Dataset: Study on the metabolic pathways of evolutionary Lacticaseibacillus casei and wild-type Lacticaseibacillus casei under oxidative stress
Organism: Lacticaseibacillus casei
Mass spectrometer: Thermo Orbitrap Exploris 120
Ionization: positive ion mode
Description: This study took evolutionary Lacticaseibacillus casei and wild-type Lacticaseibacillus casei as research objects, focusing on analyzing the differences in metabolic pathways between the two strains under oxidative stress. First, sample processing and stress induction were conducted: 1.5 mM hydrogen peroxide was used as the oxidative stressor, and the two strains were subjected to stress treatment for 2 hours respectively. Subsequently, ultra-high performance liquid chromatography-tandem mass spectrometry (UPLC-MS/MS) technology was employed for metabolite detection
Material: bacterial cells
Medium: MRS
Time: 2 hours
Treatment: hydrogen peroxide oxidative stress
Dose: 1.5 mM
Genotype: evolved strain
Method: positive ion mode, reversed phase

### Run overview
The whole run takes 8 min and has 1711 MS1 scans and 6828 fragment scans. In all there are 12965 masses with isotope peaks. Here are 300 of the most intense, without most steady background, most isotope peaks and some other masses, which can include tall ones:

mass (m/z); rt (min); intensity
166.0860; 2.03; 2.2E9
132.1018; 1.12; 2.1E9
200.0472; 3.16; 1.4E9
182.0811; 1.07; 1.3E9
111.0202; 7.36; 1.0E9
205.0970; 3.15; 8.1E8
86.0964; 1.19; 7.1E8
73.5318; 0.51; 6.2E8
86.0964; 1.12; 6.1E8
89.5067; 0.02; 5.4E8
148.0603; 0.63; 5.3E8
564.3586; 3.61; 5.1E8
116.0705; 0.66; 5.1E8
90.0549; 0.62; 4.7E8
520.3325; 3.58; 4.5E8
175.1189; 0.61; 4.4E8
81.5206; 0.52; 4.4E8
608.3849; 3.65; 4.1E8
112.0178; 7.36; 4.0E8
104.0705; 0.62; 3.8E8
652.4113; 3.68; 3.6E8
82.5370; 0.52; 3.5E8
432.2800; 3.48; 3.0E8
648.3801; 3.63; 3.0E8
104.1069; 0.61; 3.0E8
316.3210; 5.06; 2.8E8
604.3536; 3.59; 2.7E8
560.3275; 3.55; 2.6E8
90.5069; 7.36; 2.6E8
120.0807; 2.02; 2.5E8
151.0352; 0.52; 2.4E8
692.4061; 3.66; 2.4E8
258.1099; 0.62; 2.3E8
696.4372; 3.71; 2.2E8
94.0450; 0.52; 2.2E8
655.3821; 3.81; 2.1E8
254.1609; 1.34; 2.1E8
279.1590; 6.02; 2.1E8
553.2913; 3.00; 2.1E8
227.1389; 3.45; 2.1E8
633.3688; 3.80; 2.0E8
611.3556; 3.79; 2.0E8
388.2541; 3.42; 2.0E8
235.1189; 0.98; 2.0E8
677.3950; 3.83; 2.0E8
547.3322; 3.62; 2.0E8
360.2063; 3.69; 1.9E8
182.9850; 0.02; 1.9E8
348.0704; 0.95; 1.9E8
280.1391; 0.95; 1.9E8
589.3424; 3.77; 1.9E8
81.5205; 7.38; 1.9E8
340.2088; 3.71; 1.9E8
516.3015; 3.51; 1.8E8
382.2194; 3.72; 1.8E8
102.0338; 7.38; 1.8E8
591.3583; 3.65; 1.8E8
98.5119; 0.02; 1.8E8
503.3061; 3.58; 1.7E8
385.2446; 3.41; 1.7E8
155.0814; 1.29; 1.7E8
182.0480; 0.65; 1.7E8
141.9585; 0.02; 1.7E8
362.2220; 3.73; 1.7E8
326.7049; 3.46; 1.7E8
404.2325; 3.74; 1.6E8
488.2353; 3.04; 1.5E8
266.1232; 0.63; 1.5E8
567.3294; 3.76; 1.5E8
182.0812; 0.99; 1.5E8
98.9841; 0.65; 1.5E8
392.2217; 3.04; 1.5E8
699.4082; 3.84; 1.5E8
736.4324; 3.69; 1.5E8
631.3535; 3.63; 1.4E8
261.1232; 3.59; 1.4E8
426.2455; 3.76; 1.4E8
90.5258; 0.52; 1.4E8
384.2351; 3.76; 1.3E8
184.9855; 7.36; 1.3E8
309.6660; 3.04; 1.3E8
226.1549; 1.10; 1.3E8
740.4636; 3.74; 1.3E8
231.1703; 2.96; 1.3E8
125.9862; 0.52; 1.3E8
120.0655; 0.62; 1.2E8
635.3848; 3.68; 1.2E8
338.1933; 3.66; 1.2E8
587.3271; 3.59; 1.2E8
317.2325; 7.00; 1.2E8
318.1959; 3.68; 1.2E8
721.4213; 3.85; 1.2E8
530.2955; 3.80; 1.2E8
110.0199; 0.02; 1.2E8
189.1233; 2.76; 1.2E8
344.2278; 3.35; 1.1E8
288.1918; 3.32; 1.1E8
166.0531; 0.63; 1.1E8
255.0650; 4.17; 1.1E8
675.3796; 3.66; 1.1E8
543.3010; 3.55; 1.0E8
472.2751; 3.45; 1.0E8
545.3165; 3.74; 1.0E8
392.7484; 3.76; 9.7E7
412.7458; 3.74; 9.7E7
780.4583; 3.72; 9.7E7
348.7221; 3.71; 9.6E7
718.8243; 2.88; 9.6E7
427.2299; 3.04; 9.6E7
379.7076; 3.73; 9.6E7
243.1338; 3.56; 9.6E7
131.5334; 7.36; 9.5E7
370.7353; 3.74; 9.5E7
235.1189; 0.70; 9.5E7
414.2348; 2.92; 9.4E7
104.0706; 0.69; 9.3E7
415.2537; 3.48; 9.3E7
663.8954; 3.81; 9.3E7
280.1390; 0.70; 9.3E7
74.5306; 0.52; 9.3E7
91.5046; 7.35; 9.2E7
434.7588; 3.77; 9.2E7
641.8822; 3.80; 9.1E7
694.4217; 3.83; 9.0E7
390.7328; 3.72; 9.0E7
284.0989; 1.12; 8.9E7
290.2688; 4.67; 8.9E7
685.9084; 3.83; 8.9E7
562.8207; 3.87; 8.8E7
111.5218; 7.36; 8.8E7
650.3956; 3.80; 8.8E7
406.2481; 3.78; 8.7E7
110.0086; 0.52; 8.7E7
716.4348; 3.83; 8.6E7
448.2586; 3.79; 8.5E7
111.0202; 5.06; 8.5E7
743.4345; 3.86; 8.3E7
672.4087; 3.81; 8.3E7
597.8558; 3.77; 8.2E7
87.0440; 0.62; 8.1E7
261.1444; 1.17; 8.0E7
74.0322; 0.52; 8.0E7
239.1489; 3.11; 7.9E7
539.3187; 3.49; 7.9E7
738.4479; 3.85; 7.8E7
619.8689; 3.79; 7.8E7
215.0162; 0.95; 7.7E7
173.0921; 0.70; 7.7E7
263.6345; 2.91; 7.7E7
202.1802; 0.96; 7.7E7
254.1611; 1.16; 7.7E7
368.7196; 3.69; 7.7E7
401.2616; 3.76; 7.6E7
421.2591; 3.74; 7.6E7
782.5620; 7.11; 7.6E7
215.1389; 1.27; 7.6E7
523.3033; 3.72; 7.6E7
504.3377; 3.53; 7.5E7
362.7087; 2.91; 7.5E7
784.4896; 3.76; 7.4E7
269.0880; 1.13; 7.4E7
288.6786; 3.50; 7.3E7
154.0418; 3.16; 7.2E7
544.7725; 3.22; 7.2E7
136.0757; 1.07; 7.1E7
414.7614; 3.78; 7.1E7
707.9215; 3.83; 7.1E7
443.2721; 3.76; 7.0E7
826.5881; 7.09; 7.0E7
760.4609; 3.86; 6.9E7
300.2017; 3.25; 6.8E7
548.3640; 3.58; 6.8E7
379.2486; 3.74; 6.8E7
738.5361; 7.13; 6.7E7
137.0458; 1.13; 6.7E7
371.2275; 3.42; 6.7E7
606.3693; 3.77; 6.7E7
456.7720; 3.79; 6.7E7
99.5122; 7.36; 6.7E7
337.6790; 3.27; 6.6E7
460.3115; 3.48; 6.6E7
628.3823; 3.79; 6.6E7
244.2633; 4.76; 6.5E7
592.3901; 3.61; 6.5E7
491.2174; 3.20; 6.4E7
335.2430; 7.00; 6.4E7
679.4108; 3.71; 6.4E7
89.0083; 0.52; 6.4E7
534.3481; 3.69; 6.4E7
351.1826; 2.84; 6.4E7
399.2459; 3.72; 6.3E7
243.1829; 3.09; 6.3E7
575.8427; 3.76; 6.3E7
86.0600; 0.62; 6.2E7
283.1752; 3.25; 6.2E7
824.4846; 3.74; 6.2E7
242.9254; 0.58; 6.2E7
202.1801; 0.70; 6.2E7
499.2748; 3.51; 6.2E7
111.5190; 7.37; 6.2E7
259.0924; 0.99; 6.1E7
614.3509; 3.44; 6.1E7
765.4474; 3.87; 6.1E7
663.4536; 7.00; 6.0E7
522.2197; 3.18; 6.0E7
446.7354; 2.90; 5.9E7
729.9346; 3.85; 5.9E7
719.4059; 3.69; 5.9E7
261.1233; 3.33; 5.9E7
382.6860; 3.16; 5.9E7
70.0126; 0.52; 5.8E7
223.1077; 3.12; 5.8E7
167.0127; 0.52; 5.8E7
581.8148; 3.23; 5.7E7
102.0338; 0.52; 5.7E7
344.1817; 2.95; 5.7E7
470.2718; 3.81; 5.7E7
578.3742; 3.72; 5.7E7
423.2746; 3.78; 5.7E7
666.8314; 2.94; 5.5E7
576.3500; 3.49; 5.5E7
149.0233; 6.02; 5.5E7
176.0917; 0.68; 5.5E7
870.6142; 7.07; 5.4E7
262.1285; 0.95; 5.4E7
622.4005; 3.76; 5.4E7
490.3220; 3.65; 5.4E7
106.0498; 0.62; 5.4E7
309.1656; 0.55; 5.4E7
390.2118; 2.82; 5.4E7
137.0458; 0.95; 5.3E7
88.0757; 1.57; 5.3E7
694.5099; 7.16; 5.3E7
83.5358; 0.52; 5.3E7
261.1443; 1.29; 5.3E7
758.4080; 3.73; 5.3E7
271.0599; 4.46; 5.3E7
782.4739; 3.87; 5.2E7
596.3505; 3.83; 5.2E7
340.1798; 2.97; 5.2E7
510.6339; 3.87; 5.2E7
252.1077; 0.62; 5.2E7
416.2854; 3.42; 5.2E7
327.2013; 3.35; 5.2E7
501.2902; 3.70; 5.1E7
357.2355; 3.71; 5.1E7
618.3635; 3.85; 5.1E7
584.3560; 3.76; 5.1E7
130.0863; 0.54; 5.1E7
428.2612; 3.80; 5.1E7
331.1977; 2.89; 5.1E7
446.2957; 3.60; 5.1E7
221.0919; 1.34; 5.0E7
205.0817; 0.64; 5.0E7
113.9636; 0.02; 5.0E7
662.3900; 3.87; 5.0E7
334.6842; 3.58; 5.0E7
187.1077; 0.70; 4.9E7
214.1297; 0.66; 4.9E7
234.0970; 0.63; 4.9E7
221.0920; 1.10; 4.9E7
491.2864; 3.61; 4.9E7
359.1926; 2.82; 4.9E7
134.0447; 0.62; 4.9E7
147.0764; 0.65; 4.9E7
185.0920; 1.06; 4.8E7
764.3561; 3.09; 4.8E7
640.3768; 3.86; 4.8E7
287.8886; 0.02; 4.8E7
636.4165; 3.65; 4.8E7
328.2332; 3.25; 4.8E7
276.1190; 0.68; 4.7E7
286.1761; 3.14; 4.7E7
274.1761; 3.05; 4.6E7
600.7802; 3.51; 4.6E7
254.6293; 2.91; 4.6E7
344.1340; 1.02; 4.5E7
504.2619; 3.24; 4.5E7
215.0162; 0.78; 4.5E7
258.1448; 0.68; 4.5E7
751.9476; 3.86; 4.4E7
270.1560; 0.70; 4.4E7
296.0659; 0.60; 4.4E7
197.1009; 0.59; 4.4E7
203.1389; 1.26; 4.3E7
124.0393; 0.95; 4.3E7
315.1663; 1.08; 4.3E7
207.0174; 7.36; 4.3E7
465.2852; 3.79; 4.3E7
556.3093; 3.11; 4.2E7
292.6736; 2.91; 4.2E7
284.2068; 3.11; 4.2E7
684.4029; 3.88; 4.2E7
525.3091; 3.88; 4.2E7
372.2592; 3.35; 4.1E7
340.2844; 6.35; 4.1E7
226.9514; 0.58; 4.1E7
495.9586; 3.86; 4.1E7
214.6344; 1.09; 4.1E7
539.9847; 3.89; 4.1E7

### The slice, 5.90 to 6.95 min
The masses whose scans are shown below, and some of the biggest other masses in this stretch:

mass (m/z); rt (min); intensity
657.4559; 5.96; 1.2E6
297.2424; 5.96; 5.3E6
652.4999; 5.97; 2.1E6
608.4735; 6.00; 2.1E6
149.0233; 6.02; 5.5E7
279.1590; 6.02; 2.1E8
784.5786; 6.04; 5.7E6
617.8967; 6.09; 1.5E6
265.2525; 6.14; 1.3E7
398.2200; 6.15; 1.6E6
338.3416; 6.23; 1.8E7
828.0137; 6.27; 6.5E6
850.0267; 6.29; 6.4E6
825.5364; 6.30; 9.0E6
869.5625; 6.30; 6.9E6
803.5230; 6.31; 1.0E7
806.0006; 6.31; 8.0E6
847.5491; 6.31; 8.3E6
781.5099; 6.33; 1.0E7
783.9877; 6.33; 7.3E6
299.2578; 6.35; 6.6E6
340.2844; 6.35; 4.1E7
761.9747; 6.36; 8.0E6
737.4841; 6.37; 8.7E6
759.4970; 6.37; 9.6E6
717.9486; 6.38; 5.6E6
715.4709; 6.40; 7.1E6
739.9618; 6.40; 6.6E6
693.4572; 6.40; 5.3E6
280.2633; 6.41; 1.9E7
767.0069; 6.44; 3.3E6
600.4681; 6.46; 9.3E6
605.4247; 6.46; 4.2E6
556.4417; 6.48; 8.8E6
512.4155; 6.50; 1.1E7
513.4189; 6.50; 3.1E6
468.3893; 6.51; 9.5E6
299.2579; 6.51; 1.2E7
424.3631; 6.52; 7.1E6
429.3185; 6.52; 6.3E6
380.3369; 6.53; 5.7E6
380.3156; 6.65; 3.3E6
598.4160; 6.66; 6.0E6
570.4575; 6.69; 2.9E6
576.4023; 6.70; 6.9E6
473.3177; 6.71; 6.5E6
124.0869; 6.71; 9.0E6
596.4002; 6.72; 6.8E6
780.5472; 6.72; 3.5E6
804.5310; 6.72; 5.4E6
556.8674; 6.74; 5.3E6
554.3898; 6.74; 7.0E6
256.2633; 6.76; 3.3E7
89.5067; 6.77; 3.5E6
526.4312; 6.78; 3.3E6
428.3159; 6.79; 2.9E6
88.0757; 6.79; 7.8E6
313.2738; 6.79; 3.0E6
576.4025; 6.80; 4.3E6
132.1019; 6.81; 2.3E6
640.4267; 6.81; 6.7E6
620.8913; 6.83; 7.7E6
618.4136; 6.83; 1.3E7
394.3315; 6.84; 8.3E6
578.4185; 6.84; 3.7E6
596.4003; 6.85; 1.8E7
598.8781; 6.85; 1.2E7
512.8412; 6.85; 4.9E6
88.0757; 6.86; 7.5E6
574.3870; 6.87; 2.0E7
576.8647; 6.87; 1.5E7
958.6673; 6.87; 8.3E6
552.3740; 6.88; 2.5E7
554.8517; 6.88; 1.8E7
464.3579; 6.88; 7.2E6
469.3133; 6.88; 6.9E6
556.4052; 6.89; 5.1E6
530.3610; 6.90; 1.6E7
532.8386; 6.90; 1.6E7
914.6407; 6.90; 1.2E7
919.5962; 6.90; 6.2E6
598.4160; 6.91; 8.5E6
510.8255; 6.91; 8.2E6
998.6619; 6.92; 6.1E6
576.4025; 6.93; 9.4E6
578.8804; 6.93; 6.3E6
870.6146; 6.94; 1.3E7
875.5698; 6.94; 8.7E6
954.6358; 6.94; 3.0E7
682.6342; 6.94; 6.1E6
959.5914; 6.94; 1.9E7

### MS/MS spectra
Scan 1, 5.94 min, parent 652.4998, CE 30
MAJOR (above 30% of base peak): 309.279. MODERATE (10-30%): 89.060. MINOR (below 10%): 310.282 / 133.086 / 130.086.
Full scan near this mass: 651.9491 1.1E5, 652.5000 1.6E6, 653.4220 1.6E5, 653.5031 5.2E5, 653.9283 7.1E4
[M+NH4]+ of C34H66O10; a weak lead is CCCCCCCCC=CCCCCCCCC(=O)OCCOCCOCCOCCOCCOCCOCCOCCO or something close to it.
Fragment ions: 309.279: C20H37O2+

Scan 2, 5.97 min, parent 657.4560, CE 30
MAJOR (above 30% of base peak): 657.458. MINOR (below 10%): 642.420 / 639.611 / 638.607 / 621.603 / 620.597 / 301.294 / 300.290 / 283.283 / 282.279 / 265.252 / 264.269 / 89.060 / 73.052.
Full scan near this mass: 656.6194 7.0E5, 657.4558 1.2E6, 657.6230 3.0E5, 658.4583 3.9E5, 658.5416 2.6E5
Comes out with scan 1, and the two masses fit one molecule, C34H66O10, as [M+NH4]+ there and [M+Na]+ here. That would make the ion C34H66NaO10+.

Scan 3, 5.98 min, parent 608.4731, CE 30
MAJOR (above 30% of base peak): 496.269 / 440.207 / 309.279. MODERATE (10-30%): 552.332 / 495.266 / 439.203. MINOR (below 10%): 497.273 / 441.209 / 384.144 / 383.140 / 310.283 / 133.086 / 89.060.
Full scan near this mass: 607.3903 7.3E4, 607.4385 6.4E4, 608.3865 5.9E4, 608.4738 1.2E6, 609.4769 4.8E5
C32H66NO9+; most likely C32H62O9 as [M+NH4]+. No structure assigned. Much of the strong signal is not assigned to this ion.

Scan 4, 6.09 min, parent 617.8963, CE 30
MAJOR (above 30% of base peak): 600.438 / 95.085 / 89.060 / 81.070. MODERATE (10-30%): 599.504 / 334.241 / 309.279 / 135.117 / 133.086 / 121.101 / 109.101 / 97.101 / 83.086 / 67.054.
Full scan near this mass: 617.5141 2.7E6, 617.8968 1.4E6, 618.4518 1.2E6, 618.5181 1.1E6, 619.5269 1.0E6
Fragments with one fitting formula: 135.117 C10H15+, 133.086 C6H13O3+, 121.101 C9H13+, 109.101 C8H13+, 97.101 C7H13+, 95.085 C7H11+, 89.060 C4H9O2+, 83.086 C6H11+, 81.070 C6H9+, 67.054 C5H7+. Possible markers: 133.086 (polyethylene glycol unit), 89.060 (polyethylene glycol unit). The spectrum may be mixed.

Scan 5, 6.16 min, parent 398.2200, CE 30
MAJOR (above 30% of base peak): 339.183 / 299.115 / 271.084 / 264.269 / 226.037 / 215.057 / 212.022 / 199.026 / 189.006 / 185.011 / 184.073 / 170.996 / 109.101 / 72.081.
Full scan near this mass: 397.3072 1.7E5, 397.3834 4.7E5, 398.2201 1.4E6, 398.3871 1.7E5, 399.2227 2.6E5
Fragments with one fitting formula: 109.101 C8H13+, 72.081 C4H10N+.

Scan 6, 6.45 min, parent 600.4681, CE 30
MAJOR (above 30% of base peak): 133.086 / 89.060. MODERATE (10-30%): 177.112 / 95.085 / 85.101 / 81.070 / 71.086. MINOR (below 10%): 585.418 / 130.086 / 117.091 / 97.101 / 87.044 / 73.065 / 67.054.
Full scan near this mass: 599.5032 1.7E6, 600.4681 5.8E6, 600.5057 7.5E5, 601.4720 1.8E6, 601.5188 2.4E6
Polidocanol, CCCCCCCCCCCCOCCOCCOCCOCCOCCOCCOCCOCCOCCO or a close isomer (C30H62O10, [M+NH4]+). Class: Organooxygen compounds.
Fragment ions: 67.054: C5H7+; 71.086: C5H11+; 73.065: C4H9O+; 81.070: C6H9+; 85.101: C6H13+; 87.044: C4H7O2+; 89.060: C4H9O2+; 95.085: C7H11+; 97.101: C7H13+; 117.091: C6H13O2+; 133.086: C6H13O3+; 177.112: C8H17O4+

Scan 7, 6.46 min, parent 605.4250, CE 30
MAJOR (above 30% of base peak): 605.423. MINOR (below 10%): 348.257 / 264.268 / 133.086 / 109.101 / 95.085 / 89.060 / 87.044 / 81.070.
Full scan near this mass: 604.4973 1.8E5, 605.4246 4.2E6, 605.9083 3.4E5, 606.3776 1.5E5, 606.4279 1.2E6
Elutes with scan 6, and the two masses fit one molecule, C30H62O10, as [M+NH4]+ there and [M+Na]+ here. [M+Na]+ of C30H62O10; a weak lead is Polidocanol, CCCCCCCCCCCCOCCOCCOCCOCCOCCOCCOCCOCCOCCO or something close to it. Another ion of the same compound would help confirm this.
Fragment ions: 81.070: C6H9+; 87.044: C4H7O2+; 89.060: C4H9O2+; 95.085: C7H11+; 109.101: C8H13+; 133.086: C6H13O3+; 605.423: C30H62NaO10+ (precursor)

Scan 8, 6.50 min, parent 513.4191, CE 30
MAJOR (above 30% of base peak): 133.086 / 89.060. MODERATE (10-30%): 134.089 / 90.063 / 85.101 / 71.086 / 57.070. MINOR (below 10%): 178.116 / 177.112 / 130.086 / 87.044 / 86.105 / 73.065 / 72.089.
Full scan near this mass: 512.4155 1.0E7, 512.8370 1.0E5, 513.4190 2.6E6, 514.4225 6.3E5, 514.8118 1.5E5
[M+NH4]+ of C26H54O8; a weak lead is Dodecylheptaglycol, CCCCCCCCCCCCOCCOCCOCCOCCOCCOCCOCCO or something close to it. What was isolated is the M+1 isotope of that ion.

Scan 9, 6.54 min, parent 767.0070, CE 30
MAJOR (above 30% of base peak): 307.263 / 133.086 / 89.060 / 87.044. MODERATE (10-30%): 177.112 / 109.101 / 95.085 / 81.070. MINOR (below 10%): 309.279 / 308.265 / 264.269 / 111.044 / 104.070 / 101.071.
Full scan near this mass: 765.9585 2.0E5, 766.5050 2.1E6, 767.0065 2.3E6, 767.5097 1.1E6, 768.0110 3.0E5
Fragments with one fitting formula: 133.086 C6H13O3+, 111.044 C6H7O2+, 109.101 C8H13+, 104.070 C4H10NO2+, 101.071 C4H9N2O+, 95.085 C7H11+, 89.060 C4H9O2+, 87.044 C4H7O2+, 81.070 C6H9+. Possible markers: 133.086 (polyethylene glycol unit), 89.060 (polyethylene glycol unit). The spectrum may be mixed.

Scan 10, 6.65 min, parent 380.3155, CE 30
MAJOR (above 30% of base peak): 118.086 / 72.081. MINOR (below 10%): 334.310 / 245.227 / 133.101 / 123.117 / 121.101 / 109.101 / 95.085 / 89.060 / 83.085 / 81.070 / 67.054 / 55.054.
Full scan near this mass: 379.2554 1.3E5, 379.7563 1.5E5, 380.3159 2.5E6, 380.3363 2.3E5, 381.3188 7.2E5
C23H42NO3+; most likely C23H41NO3 as [M+H]+. No structure assigned.
Fragment ions: 67.054: C5H7+; 72.081: C4H10N+; 81.070: C6H9+; 95.085: C7H11+; 109.101: C8H13+; 118.086: C5H12NO2+; 123.117: C9H15+; 245.227: C18H29+ (C5H13NO3 lost); 334.310: C22H40NO+ (CH2O2 lost)

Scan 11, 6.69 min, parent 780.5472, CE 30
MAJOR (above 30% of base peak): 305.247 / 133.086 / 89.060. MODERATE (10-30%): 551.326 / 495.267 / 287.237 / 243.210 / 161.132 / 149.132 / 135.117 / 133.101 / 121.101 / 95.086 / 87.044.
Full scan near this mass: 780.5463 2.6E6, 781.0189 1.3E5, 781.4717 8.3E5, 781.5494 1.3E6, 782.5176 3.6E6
Fragments with one fitting formula: 161.132 C12H17+, 149.132 C11H17+, 135.117 C10H15+, 133.101 C10H13+, 133.086 C6H13O3+, 121.101 C9H13+, 95.086 C7H11+, 89.060 C4H9O2+, 87.044 C4H7O2+. Possible markers: 133.086 (polyethylene glycol unit), 89.060 (polyethylene glycol unit).

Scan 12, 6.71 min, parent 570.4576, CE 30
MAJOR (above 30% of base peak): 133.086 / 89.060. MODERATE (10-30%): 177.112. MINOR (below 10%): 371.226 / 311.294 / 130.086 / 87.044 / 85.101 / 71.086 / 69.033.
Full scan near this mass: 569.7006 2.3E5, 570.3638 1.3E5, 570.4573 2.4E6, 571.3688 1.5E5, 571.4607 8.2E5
C29H64NO9+; most likely C29H60O9 as [M+NH4]+. No structure assigned.
Fragment ions: 87.044: C4H7O2+; 89.060: C4H9O2+; 133.086: C6H13O3+; 177.112: C8H17O4+; 311.294: C20H39O2+
Chance of each structure for C29H60O9 [M+NH4]+: 26% CCCCCCCCCCCC(C)OCCOCCOCCOCCOCCOCCOCCOCCO; 14% CCCCCCCCCCCCCOCCOCCOCCOCCOCCOCCOCCOCCO; 4% CCCCCCCCCCC(CC)OCCOCCOCCOCCOCCOCCOCCOCCO (in silico); 3% CCCCCCC(CCCCCC)OCCOCCOCCOCCOCCOCCOCCOCCO (in silico); 53% none of these

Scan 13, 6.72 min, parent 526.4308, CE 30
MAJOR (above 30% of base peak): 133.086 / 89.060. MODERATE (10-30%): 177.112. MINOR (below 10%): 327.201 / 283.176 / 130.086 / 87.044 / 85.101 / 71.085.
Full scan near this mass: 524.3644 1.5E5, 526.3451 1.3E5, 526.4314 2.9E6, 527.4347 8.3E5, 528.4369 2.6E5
C27H60NO8+; most likely C27H56O8 as [M+NH4]+. No structure assigned. Class: Organooxygen compounds.
Fragment ions: 71.085: C5H11+; 85.101: C6H13+; 87.044: C4H7O2+; 327.201: C14H31O8+ (C13H29N lost)
Chance of each structure for C27H56O8 [M+NH4]+: 19% CCCCCCCCCCCCCOCCOCCOCCOCCOCCOCCOCCO; 10% CCCCCCCCCCCC(C)OCCOCCOCCOCCOCCOCCOCCO (in silico); 71% none of these

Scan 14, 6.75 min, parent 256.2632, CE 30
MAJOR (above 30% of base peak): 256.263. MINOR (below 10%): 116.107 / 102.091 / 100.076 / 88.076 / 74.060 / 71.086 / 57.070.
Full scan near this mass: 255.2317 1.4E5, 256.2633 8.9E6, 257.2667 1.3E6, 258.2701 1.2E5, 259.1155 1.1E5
Neutral formula C16H33NO ([M+H]+); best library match Palmitamide, SMILES CCCCCCCCCCCCCCCC(N)=O. Shorthand FA 16:0 amide. Chain, branch and double-bond positions are not determined.
Fragment ions: 57.070: C4H9+ (C12H25NO lost); 71.086: C5H11+ (C11H23NO lost); 74.060: C3H8NO+ (C13H26 lost); 88.076: C4H10NO+ (C12H24 lost); 100.076: C5H10NO+ (C11H24 lost); 102.091: C5H12NO+ (C11H22 lost); 116.107: C6H14NO+ (C10H20 lost); 256.263: C16H34NO+ (precursor)

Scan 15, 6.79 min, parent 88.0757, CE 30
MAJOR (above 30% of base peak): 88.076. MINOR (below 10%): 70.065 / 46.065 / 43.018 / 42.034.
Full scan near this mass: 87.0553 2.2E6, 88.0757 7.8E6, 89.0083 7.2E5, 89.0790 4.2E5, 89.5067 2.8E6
Ion formula C4H10NO+; adduct and structure open. Possibly formed in the source.
Fragment ions: 42.034: C2H4N+ (C2H6O lost); 43.018: C2H3O+ (C2H7N lost); 46.065: C2H8N+ (C2H2O lost); 70.065: C4H8N+ (H2O lost); 88.076: C4H10NO+ (precursor)

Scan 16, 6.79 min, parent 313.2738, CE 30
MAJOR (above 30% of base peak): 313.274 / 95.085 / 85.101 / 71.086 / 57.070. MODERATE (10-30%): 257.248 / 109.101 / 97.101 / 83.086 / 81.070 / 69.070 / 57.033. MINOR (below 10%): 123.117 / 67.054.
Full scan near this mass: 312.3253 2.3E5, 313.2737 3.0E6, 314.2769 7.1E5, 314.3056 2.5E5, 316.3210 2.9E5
Ion formula C19H37O3+; adduct and structure open.
Fragment ions: 57.033: C3H5O+; 57.070: C4H9+; 67.054: C5H7+; 69.070: C5H9+; 71.086: C5H11+; 81.070: C6H9+; 83.086: C6H11+; 85.101: C6H13+; 95.085: C7H11+; 97.101: C7H13+; 109.101: C8H13+; 123.117: C9H15+ (C10H22O3 lost); 257.248: C16H33O2+ (C3H4O lost); 313.274: C19H37O3+ (precursor)

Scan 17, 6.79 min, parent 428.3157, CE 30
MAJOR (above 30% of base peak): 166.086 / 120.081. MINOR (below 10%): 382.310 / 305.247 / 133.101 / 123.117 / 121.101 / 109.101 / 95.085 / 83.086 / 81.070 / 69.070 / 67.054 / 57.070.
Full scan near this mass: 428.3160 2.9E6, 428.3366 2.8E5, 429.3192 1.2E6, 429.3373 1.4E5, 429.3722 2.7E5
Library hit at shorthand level: FA 18:2 amide of phenylalanine | C27H41NO3 | [M+H]+. The chain is known only by its carbons and double bonds.
Fragment ions: 57.070: C4H9+; 67.054: C5H7+; 69.070: C5H9+; 81.070: C6H9+; 83.086: C6H11+; 95.085: C7H11+; 109.101: C8H13+; 120.081: C8H10N+; 121.101: C9H13+; 123.117: C9H15+; 133.101: C10H13+; 166.086: C9H12NO2+; 382.310: C26H40NO+ (CH2O2 lost)

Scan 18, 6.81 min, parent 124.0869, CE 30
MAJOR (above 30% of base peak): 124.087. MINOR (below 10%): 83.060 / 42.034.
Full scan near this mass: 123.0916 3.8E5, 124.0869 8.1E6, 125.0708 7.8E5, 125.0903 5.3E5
Ion formula C6H10N3+; adduct and structure open.
Fragment ions: 42.034: C2H4N+ (C4H6N2 lost); 83.060: C4H7N2+ (C2H3N lost); 124.087: C6H10N3+ (precursor)

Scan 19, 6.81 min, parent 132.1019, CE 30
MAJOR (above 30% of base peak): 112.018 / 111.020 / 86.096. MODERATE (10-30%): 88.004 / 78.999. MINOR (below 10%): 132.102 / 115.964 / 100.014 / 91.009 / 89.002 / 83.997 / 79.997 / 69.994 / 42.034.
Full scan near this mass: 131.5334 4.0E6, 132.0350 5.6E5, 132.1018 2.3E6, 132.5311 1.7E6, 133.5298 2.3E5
Ion formula C6H14NO2+; adduct and structure open. Possibly formed in the source. Much of the strong signal is not assigned to this ion. The spectrum may be mixed.

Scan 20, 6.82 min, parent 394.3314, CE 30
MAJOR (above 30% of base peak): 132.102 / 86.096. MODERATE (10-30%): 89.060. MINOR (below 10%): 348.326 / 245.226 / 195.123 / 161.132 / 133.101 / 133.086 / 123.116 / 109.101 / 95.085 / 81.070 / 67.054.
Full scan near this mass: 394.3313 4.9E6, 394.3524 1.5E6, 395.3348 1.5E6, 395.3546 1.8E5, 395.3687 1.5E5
A weak lead: FA 18:2 amide of leucine, C24H43NO3, [M+H]+.
Fragment ions: 67.054: C5H7+; 81.070: C6H9+; 86.096: C5H12N+; 95.085: C7H11+; 109.101: C8H13+; 132.102: C6H14NO2+; 245.226: C18H29+ (C6H15NO3 lost); 348.326: C23H42NO+ (CH2O2 lost)

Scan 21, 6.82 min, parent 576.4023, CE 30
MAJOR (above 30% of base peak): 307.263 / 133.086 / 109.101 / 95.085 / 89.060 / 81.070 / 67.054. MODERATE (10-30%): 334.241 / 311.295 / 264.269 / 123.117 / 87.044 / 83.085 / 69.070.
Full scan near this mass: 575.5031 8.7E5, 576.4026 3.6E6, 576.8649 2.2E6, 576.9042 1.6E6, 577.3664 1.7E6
Ranked ion formulas (unconfirmed): C30H59NO7P+, score 0.83. Top candidate: [M+H]+ of C30H58NO7P. If C30H59NO7P+: assigned product ions: 311.295 C20H39O2+, 307.263 C20H35O2+, 264.269 C18H34N+, 123.117 C9H15+, 109.101 C8H13+, 95.085 C7H11+, 87.044 C4H7O2+, 83.085 C6H11+, 81.070 C6H9+, 69.070 C5H9+, 67.054 C5H7+. The spectrum may be mixed.

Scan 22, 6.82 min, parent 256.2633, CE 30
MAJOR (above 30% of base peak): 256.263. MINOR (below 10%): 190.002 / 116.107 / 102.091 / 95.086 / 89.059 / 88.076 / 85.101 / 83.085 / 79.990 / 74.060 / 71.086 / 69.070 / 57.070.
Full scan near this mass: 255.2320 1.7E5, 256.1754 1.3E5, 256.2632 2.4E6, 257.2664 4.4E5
[M+H]+ of C16H33NO; probably Palmitamide, CCCCCCCCCCCCCCCC(N)=O or a near isomer.
Fragment ions: 57.070: C4H9+ (C12H25NO lost); 69.070: C5H9+ (C11H25NO lost); 71.086: C5H11+ (C11H23NO lost); 74.060: C3H8NO+ (C13H26 lost); 83.085: C6H11+ (C10H23NO lost); 85.101: C6H13+ (C10H21NO lost); 88.076: C4H10NO+ (C12H24 lost); 95.086: C7H11+; 102.091: C5H12NO+ (C11H22 lost); 116.107: C6H14NO+ (C10H20 lost); 256.263: C16H34NO+ (precursor)

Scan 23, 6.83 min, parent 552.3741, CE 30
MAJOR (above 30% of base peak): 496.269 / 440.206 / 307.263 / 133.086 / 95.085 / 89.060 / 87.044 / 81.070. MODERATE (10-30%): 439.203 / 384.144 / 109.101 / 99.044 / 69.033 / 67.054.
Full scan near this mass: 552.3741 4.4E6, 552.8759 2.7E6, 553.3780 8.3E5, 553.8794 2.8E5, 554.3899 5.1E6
Likely multiply charged ion. Another ion of the same compound would help confirm this.

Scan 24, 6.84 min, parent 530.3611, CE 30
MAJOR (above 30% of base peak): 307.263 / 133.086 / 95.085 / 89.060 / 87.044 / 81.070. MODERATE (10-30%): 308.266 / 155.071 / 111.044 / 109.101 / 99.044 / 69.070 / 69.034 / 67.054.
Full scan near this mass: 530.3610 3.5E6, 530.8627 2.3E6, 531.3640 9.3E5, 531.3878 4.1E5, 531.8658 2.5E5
Likely multiply charged ion. Another ion of the same compound would help confirm this.

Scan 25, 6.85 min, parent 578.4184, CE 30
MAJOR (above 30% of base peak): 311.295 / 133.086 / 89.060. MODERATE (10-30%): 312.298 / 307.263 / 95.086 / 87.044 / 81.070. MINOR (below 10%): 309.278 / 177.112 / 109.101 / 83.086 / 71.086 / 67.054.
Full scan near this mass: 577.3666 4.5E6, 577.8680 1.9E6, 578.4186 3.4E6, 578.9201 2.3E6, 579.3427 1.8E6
Best ion formula, uncertain: C30H61NO7P+. This spectrum alone may not be enough to confirm it. The spectrum may be mixed.
Fragment ions: 67.054: C5H7+; 71.086: C5H11+; 81.070: C6H9+; 83.086: C6H11+; 87.044: C4H7O2+; 95.086: C7H11+; 109.101: C8H13+; 307.263: C20H35O2+; 309.278: C20H37O2+; 311.295: C20H39O2+

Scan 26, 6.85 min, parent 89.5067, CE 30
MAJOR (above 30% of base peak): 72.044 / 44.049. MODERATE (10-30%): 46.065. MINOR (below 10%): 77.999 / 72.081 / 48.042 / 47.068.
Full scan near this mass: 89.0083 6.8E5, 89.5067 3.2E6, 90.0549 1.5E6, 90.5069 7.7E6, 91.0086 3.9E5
No confident match or formula. The spectrum may be mixed.

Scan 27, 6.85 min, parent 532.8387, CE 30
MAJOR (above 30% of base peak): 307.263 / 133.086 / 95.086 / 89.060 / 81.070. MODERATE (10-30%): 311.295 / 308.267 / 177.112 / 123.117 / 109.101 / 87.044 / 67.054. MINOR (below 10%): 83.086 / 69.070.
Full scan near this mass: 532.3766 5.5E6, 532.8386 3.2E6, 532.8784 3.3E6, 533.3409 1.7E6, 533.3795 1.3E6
Likely multiply charged ion. Another ion of the same compound would help confirm this. The spectrum may be mixed.

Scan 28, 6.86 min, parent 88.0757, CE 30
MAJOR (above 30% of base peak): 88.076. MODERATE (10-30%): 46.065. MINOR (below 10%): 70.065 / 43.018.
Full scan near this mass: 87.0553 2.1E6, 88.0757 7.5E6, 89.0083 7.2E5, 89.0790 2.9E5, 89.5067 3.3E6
Ion formula C4H10NO+; adduct and structure open. Possibly formed in the source.
Fragment ions: 43.018: C2H3O+ (C2H7N lost); 46.065: C2H8N+ (C2H2O lost); 70.065: C4H8N+ (H2O lost); 88.076: C4H10NO+ (precursor)

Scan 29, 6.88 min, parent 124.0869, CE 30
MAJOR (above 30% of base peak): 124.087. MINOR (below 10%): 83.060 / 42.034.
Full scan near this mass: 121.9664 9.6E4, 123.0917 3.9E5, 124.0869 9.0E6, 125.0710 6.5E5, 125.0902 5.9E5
Ion formula C6H10N3+; adduct and structure open.
Fragment ions: 42.034: C2H4N+ (C4H6N2 lost); 83.060: C4H7N2+ (C2H3N lost); 124.087: C6H10N3+ (precursor)

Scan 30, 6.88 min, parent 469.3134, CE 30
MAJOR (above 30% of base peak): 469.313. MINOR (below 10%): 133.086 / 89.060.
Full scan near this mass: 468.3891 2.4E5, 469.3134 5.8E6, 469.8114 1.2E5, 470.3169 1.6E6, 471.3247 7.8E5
[M+Na]+ of C24H46O7, probably Tetraethylene glycol di(2-ethylhexanoate), CCCCC(CC)C(=O)OCCOCCOCCOCCOC(=O)C(CC)CCCC. Another ion of the same compound would help confirm this.

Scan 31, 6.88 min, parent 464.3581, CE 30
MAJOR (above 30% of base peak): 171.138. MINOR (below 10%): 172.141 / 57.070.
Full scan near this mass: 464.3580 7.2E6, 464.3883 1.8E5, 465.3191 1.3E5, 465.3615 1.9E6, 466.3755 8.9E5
Comes out with scan 30, and the two masses fit one molecule, C24H46O7, as [M+Na]+ there and [M+NH4]+ here. [M+NH4]+ of C24H46O7, probably Tetraethylene glycol di(2-ethylhexanoate), CCCCC(CC)C(=O)OCCOCCOCCOCCOC(=O)C(CC)CCCC.
Fragment ions: 57.070: C4H9+; 171.138: C10H19O2+
Chance of each structure for C24H46O7 [M+NH4]+: 75% Tetraethylene glycol di(2-ethylhexanoate), CCCCC(CC)C(=O)OCCOCCOCCOCCOC(=O)C(CC)CCCC; 25% none of these

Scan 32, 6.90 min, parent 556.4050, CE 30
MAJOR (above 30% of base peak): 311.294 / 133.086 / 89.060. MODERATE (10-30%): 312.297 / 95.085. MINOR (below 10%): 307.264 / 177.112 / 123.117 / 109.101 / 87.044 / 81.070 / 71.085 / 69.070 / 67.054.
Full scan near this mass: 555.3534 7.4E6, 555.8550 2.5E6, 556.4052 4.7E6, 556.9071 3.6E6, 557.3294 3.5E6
Best ion formula, uncertain: C27H58NO10+. This spectrum alone may not be enough to confirm it. The spectrum may be mixed.

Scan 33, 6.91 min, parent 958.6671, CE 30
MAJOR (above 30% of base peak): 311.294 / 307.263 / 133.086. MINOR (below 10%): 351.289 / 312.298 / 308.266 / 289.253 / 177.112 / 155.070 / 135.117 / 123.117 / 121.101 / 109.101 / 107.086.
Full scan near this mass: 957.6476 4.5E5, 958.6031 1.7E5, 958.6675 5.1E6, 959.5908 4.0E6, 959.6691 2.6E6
[M+NH4]+ of C48H92O17; a weak lead is CCCCCCCCCCCCCCCCCC(=O)OCCOCCOCCOCCOCCOCCOCCOCCOCCOCCOCCOCCOC(=O)CCCCC(=O)O or something close to it.
Fragment ions: 109.101: C8H13+; 133.086: C6H13O3+; 177.112: C8H17O4+; 289.253: C20H33O+; 307.263: C20H35O2+; 311.294: C20H39O2+; 351.289: C22H39O3+

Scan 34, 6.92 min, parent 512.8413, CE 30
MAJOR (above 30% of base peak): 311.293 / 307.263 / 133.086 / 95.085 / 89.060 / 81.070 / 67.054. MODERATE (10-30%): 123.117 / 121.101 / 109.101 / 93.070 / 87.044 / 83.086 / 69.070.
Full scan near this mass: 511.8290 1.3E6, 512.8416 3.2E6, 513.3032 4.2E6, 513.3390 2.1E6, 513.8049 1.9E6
Fragments with one fitting formula: 133.086 C6H13O3+, 123.117 C9H15+, 109.101 C8H13+, 95.085 C7H11+, 93.070 C7H9+, 89.060 C4H9O2+, 87.044 C4H7O2+, 83.086 C6H11+, 81.070 C6H9+, 69.070 C5H9+, 67.054 C5H7+. Possible markers: 133.086 (polyethylene glycol unit), 89.060 (polyethylene glycol unit). The spectrum may be mixed.

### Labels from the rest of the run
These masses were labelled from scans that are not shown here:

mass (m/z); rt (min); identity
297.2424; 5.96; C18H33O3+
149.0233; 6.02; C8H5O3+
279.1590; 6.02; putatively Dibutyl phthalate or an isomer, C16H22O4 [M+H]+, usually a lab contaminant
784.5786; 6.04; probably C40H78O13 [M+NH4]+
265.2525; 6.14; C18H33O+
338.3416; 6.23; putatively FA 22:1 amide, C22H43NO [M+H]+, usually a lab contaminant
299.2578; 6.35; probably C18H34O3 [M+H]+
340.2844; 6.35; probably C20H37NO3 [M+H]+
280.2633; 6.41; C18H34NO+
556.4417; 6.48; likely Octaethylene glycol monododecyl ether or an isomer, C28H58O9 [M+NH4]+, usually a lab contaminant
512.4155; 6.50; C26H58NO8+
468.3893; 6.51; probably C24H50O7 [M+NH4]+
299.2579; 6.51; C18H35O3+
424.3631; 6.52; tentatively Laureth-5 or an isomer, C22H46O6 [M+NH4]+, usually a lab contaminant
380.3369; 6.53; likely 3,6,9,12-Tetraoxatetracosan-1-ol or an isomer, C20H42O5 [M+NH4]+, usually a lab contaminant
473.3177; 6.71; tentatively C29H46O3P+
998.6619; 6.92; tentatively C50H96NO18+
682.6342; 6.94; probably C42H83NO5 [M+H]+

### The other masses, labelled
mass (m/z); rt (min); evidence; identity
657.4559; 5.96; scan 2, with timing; probably [M+Na]+ of the molecule that gives 652.4999 (C34H66O10), usually a lab contaminant
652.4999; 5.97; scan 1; tentatively CCCCCCCCC=CCCCCCCCC(=O)OCCOCCOCCOCCOCCOCCOCCOCCO or an isomer, C34H66O10 [M+NH4]+, usually a lab contaminant
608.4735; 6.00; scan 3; probably C32H62O9 [M+NH4]+ (the spectrum may be mixed)
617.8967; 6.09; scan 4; no label
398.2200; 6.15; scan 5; no label
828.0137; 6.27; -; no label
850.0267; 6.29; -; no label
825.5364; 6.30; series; probably an ethoxylated polymer, in a series with steps of C2H4O
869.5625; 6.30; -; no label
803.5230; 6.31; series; probably an ethoxylated polymer, in a series with steps of C2H4O
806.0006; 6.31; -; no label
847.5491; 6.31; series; probably an ethoxylated polymer, in a series with steps of C2H4O
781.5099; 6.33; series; probably an ethoxylated polymer, in a series with steps of C2H4O
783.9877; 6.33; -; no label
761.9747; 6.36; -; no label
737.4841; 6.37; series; probably an ethoxylated polymer, in a series with steps of C2H4O
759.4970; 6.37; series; probably an ethoxylated polymer, in a series with steps of C2H4O
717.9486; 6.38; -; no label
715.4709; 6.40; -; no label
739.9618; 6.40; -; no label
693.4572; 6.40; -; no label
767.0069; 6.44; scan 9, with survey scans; probably an isotope peak of 766.5047
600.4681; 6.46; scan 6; Polidocanol or an isomer, C30H62O10 [M+NH4]+, usually a lab contaminant
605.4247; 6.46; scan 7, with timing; probably [M+Na]+ of the molecule that gives 600.4681 (Polidocanol or an isomer), usually a lab contaminant
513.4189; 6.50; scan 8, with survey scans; probably an isotope peak of 512.4155
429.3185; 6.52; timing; probably [M+Na]+ of the molecule that gives 424.3631 (tentatively Laureth-5 or an isomer), usually a lab contaminant
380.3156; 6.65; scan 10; probably C23H41NO3 [M+H]+
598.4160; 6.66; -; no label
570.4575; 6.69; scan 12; probably C29H60O9 [M+NH4]+
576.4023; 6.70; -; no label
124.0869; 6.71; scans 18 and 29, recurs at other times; C6H10N3+ (perhaps background, or a peak's tail)
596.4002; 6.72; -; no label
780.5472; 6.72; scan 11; no label
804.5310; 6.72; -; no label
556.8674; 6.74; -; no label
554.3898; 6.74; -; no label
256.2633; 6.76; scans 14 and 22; putatively Palmitamide or an isomer, C16H33NO [M+H]+, usually a lab contaminant
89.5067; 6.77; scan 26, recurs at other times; no label (perhaps background, or a peak's tail)
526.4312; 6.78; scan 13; probably C27H56O8 [M+NH4]+
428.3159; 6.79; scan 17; putatively FA 18:2 amide of phenylalanine, C27H41NO3 [M+H]+
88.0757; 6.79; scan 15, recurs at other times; C4H10NO+ (perhaps background, or a peak's tail)
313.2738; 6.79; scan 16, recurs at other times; C19H37O3+ (perhaps background, or a peak's tail)
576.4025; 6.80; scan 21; no label
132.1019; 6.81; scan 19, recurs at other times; probably C6H14NO2+ (the spectrum may be mixed) (perhaps background, or a peak's tail)
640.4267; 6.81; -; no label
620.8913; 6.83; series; probably an ethoxylated polymer, in a series with steps of C2H4O
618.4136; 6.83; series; probably an ethoxylated polymer, in a series with steps of C2H4O
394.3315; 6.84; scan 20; tentatively FA 18:2 amide of leucine, C24H43NO3 [M+H]+
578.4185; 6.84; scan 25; tentatively C30H61NO7P+ (the spectrum may be mixed)
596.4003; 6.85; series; probably an ethoxylated polymer, in a series with steps of C2H4O
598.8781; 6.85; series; probably an ethoxylated polymer, in a series with steps of C2H4O
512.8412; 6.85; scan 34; no label
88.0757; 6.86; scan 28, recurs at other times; C4H10NO+ (perhaps background, or a peak's tail)
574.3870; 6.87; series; probably an ethoxylated polymer, in a series with steps of C2H4O
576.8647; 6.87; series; probably an ethoxylated polymer, in a series with steps of C2H4O
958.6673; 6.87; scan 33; tentatively CCCCCCCCCCCCCCCCCC(=O)OCCOCCOCCOCCOCCOCCOCCOCCOCCOCCOCCOCCOC(=O)CCCCC(=O)O or an isomer, C48H92O17 [M+NH4]+, usually a lab contaminant
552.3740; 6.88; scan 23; probably a multiply charged ion, in a PEG-type series, so probably a contaminant
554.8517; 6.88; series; probably an ethoxylated polymer, in a series with steps of C2H4O
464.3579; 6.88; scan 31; likely Tetraethylene glycol di(2-ethylhexanoate), C24H46O7 [M+NH4]+, usually a lab contaminant
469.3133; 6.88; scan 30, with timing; probably [M+Na]+ of the molecule that gives 464.3579 (likely Tetraethylene glycol di(2-ethylhexanoate)), usually a lab contaminant
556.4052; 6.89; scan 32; tentatively C27H58NO10+ (the spectrum may be mixed)
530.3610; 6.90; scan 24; probably a multiply charged ion, in a PEG-type series, so probably a contaminant
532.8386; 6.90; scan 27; probably a multiply charged ion, in a PEG-type series, so probably a contaminant
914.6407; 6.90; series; probably an ethoxylated polymer, in a series with steps of C2H4O
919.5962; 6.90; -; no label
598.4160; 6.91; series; probably an ethoxylated polymer, in a series with steps of C2H4O
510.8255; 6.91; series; probably an ethoxylated polymer, in a series with steps of C2H4O
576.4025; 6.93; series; probably an ethoxylated polymer, in a series with steps of C2H4O
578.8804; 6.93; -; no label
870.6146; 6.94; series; probably an ethoxylated polymer, in a series with steps of C2H4O
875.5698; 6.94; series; probably an ethoxylated polymer, in a series with steps of C2H4O
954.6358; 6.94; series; probably an ethoxylated polymer, in a series with steps of C2H4O
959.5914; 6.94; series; probably an ethoxylated polymer, in a series with steps of C2H4O

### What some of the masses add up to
- At 5.97 min, 2 masses probably come from one molecule, tentatively CCCCCCCCC=CCCCCCCCC(=O)OCCOCCOCCOCCOCCOCCOCCOCCO or an isomer (C34H66O10), usually a lab contaminant: 652.4999 [M+NH4]+ and 657.4559 [M+Na]+.
- At 6.46 min, 2 masses probably come from one molecule, Polidocanol or an isomer (C30H62O10), usually a lab contaminant: 600.4681 [M+NH4]+ and 605.4247 [M+Na]+.
- At 6.52 min, 2 masses probably come from one molecule, tentatively Laureth-5 or an isomer (C22H46O6), usually a lab contaminant: 424.3631 [M+NH4]+ and 429.3185 [M+Na]+.
- At 6.88 min, 2 masses probably come from one molecule, likely Tetraethylene glycol di(2-ethylhexanoate) (C24H46O7), usually a lab contaminant: 464.3579 [M+NH4]+ and 469.3133 [M+Na]+.